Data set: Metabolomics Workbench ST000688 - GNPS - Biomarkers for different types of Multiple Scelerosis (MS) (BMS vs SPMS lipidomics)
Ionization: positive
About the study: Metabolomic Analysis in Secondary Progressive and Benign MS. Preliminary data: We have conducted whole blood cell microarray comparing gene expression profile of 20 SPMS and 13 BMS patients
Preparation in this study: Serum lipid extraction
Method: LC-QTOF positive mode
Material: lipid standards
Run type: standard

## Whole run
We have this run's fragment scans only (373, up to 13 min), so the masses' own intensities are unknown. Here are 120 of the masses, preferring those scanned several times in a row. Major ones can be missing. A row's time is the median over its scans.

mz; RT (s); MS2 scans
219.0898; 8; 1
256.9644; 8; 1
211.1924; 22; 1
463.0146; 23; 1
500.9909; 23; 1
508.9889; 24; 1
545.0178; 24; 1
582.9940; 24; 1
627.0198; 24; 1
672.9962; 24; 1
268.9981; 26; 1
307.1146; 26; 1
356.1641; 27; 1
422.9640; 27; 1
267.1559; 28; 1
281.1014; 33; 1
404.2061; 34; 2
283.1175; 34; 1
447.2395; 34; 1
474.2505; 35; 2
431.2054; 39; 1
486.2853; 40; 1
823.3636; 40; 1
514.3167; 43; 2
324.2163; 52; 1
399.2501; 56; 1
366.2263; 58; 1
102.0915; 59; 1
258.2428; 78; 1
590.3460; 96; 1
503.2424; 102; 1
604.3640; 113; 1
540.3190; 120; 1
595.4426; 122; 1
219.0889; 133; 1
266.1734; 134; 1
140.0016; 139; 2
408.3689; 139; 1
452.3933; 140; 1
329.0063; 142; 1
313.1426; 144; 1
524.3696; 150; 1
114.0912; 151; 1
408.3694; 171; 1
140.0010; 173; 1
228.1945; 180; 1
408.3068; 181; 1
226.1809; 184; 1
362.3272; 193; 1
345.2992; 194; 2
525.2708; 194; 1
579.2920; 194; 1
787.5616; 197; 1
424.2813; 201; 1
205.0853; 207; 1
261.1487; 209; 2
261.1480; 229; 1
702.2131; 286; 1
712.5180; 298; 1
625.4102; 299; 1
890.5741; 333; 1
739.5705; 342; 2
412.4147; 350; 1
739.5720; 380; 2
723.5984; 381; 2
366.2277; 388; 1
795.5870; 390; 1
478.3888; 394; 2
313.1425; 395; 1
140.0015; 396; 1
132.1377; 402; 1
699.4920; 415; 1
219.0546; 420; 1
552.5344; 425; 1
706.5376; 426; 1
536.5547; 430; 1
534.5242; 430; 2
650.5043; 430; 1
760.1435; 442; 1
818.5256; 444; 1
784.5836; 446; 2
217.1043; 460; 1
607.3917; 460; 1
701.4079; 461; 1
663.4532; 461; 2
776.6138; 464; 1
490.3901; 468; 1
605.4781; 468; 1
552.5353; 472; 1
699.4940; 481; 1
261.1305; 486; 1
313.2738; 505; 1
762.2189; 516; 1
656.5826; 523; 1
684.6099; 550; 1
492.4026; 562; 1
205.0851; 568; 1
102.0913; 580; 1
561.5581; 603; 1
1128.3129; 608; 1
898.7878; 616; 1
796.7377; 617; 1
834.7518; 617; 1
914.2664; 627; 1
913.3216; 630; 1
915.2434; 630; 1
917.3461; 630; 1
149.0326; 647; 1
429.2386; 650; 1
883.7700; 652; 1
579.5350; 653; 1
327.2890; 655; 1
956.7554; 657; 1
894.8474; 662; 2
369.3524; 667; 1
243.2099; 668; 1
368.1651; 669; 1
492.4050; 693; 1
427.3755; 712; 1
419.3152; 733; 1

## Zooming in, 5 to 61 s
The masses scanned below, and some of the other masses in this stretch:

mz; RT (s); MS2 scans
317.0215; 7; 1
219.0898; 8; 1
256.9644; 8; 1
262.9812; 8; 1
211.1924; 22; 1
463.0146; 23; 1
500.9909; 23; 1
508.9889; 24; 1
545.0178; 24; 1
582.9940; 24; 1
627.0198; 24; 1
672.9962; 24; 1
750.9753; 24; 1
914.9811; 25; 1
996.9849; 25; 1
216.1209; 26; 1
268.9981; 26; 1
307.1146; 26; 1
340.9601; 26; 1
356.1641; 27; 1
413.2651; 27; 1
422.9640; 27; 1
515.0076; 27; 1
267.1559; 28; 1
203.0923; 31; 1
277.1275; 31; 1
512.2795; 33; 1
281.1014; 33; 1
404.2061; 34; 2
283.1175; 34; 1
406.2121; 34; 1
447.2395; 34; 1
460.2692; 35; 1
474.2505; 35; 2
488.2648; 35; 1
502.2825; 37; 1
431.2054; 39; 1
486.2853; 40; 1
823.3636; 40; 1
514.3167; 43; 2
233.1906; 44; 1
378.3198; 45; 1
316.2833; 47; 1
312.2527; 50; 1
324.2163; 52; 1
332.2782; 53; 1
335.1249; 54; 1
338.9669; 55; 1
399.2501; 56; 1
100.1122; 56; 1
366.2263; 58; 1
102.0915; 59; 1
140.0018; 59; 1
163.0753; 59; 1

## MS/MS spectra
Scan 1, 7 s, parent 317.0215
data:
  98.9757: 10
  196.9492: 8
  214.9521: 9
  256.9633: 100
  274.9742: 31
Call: Reads as inorganic or metal-containing ion.

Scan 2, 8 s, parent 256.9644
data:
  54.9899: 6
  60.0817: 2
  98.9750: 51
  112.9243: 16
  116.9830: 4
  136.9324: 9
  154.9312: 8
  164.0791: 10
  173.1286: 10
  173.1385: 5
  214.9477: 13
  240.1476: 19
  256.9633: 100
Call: Reads as inorganic or metal-containing ion.

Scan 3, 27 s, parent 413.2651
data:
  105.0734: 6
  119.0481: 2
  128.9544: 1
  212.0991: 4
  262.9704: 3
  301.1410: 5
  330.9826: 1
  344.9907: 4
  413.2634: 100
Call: C24H38NaO4+; most likely C24H38O4 as [M+Na]+. No structure assigned.

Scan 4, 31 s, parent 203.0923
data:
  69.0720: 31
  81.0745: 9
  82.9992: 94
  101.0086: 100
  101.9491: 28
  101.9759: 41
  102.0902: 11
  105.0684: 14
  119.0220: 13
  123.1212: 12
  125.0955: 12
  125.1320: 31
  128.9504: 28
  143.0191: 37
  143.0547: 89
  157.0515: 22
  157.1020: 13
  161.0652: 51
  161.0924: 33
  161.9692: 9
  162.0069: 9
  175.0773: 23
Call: No confident match or formula.

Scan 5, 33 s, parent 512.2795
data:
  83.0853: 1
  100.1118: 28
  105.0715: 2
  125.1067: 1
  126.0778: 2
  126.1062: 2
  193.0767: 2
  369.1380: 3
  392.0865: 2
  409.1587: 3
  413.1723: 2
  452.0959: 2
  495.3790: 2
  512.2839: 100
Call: By mass alone: 125.1067 C7H13N2+, 100.1118 C6H14N+, 83.0853 C6H11+.

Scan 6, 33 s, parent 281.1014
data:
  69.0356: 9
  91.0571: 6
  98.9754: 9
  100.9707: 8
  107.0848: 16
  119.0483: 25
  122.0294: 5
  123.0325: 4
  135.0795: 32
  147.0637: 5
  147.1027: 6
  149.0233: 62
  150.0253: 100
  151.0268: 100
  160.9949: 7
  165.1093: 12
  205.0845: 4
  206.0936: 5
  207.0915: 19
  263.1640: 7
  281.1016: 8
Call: Mass differences fit C6H10O5 to 119.0483. By mass alone: 107.0848 C8H11+.

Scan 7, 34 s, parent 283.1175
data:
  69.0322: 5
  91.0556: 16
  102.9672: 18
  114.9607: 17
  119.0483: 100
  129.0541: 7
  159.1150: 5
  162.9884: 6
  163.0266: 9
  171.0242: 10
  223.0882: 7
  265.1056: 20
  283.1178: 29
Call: Mass differences fit H2O to 265.1056. Tentative formulas, best first: C14H19O6+ 0.92. Top candidate: [M+H]+ of C14H18O6. If C14H19O6+: fragment formulas: 265.1056 C14H17O5+, 129.0541 C6H9O3+, 119.0483 C8H7O+, 69.0322 C4H5O+.

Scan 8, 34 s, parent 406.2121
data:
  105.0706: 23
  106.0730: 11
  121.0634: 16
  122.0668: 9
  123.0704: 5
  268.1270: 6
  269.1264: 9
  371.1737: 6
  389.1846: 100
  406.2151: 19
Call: Mass differences fit NH3 to 389.1846.

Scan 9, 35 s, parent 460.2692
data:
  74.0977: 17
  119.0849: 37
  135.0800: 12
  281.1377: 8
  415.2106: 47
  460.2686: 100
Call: Ion formula probably C26H38NO6+.
Assigned peaks:
- 119.0849: C9H11+
- 135.0800: C9H11O+
- 281.1377: C15H21O5+ loss of C11H17NO
- 415.2106: C24H31O6+ loss of C2H7N
- 460.2686: C26H38NO6+ (precursor)

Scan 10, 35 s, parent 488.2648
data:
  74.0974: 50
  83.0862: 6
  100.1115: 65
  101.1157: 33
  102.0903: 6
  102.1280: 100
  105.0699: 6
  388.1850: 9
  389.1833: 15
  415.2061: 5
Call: By mass alone: 105.0699 C8H9+, 102.1280 C6H16N+, 100.1115 C6H14N+, 83.0862 C6H11+.

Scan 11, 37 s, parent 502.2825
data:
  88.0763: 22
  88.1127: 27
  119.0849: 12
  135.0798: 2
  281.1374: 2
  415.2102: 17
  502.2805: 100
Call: By mass alone: 119.0849 C9H11+, 88.1127 C5H14N+, 88.0763 C4H10NO+. Tentative formulas, best first: C28H40NO7+ 0.16.

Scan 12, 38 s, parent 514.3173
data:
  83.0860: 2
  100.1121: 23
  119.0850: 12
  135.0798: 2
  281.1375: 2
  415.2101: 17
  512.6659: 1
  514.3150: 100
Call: By mass alone: 119.0850 C9H11+, 100.1121 C6H14N+, 83.0860 C6H11+. Tentative formulas, best first: C30H44NO6+ 0.32.

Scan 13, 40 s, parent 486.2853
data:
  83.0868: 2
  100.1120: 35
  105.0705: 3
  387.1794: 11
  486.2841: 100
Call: Tentative formulas, best first: C28H40NO6+ 0.52. If C28H40NO6+: fragments: 387.1794 C22H27O6+, 105.0705 C8H9+, 100.1120 C6H14N+.

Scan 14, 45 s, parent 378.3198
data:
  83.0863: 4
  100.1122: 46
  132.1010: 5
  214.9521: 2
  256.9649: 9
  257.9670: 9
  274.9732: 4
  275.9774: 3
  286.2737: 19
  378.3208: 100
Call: Ion formula probably C20H44NO5+.
Assigned peaks:
- 100.1122: C6H14N+
- 132.1010: C6H14NO2+
- 286.2737: C17H36NO2+ loss of C3H8O3
- 378.3208: C20H44NO5+ (precursor)
Ranked candidates for C20H43NO5 [M+H]+:
- CCCCCCCCCCCCN(CCO)CC(O)COCC(O)CO (in silico), p=8%
- CCCCCCCCCCCCN(CCOCC(O)CO)CC(O)CO (in silico), p=7%
- none of these, p=85%

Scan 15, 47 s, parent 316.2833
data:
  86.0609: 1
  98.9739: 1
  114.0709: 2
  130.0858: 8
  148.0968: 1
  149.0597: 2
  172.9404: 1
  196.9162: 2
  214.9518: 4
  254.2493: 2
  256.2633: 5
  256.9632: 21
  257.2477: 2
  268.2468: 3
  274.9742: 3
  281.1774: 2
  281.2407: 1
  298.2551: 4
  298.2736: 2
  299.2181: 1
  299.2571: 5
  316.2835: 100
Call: Ion formula probably C18H38NO3+. This spectrum alone may not be enough to confirm it.

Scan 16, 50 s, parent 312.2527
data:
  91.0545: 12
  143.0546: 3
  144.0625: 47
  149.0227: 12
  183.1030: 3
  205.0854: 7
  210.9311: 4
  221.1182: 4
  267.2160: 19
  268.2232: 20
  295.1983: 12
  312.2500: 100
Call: Ion formula probably C16H35NNaO3+.
Assigned peaks:
- 91.0545: C7H7+
- 144.0625: C4H11NNaO3+ loss of C12H24
- 268.2232: C14H31NNaO2+ loss of C2H4O
- 312.2500: C16H35NNaO3+ (precursor)
Ranked candidates for C16H35NO3 [M+Na]+:
- N,N-bis(2-hydroxyethyl)dodecan-1-amine oxide, CCCCCCCCCCCC[N+]([O-])(CCO)CCO, p=52%
- none of these, p=48%

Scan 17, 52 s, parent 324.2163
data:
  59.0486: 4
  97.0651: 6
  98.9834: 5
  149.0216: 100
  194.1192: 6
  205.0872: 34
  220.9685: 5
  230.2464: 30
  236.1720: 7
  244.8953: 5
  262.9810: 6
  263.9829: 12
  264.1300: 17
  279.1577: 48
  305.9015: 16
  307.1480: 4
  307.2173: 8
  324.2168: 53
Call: Ion formula probably C18H30NO4+. This spectrum alone may not be enough to confirm it. Some main peaks are unassigned, so the spectrum may be mixed.

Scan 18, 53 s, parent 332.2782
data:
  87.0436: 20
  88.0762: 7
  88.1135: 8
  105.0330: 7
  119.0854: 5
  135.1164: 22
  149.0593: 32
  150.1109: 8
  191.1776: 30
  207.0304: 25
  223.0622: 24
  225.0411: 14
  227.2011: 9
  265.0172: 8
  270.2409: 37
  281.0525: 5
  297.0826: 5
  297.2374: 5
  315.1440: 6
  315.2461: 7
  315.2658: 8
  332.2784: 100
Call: Reads as siloxane background ion.

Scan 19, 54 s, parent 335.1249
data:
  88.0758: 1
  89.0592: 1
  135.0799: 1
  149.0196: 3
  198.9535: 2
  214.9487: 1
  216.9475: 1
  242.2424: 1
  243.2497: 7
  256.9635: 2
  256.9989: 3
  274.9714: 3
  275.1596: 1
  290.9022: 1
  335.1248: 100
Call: Ion formula probably C19H20NaO4+. Another ion of the same compound would help confirm this.

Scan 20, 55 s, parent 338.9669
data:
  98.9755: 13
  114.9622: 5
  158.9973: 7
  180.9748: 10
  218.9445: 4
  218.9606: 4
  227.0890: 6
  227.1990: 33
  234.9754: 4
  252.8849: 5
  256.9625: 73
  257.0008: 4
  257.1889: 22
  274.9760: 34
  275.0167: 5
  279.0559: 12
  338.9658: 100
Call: Reads as inorganic or metal-containing ion.

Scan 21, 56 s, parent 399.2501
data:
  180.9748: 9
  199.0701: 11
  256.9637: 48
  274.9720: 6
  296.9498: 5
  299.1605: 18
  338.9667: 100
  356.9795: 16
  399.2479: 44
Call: Ion formula probably C18H40O7P+. Some main peaks are unassigned, so the spectrum may be mixed.

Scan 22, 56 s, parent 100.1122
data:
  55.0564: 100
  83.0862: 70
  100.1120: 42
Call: The ion is C6H14N+.

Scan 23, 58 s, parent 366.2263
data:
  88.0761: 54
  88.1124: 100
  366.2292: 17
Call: Tentative formulas, best first: C20H32NO5+ 0.57. If C20H32NO5+: assigned product ions: 88.1124 C5H14N+, 88.0761 C4H10NO+.

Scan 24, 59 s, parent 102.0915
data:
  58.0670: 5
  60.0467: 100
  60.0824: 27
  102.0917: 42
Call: Ion formula probably C5H12NO+. Some main peaks are unassigned, so the spectrum may be mixed.

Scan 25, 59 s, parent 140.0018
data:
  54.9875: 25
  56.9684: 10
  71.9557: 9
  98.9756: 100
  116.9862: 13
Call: Reads as inorganic or metal-containing ion.

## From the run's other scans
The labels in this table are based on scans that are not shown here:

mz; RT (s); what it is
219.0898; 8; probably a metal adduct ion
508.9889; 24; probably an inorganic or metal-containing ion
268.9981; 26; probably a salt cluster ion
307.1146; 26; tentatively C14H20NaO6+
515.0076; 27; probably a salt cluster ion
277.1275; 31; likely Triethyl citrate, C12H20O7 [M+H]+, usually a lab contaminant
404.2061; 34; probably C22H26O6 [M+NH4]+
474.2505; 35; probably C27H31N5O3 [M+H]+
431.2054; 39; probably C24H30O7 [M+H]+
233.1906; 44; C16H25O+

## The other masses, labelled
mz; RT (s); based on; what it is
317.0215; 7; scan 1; probably an inorganic or metal-containing ion
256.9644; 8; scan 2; probably an inorganic or metal-containing ion
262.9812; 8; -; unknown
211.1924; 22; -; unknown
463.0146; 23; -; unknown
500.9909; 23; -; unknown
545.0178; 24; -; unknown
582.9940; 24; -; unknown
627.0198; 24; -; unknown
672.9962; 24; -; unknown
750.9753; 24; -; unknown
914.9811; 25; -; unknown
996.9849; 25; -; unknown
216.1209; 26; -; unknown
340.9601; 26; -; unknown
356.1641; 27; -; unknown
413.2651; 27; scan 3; probably C24H38O4 [M+Na]+
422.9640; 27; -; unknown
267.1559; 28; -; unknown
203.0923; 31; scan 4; unknown
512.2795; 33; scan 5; unknown
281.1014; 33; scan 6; unknown
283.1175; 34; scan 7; unknown
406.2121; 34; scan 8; unknown
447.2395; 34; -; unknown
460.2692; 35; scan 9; tentatively C26H38NO6+
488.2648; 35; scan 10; unknown
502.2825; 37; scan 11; unknown
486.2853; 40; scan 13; unknown
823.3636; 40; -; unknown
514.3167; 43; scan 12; unknown
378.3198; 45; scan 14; tentatively C20H44NO5+
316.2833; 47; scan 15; tentatively C18H38NO3+
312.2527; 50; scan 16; tentatively C16H35NNaO3+
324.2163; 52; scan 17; tentatively C18H30NO4+ (the spectrum may be mixed)
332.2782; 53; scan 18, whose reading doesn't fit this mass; unknown
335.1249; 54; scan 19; tentatively C19H20NaO4+
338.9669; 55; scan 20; probably an inorganic or metal-containing ion
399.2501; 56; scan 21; tentatively C18H40O7P+ (the spectrum may be mixed)
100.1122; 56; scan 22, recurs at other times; probably C6H14N+ (perhaps background, or a peak's tail)
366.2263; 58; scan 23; unknown
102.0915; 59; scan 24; tentatively C5H12NO+ (the spectrum may be mixed)
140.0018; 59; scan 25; probably an inorganic or metal-containing ion
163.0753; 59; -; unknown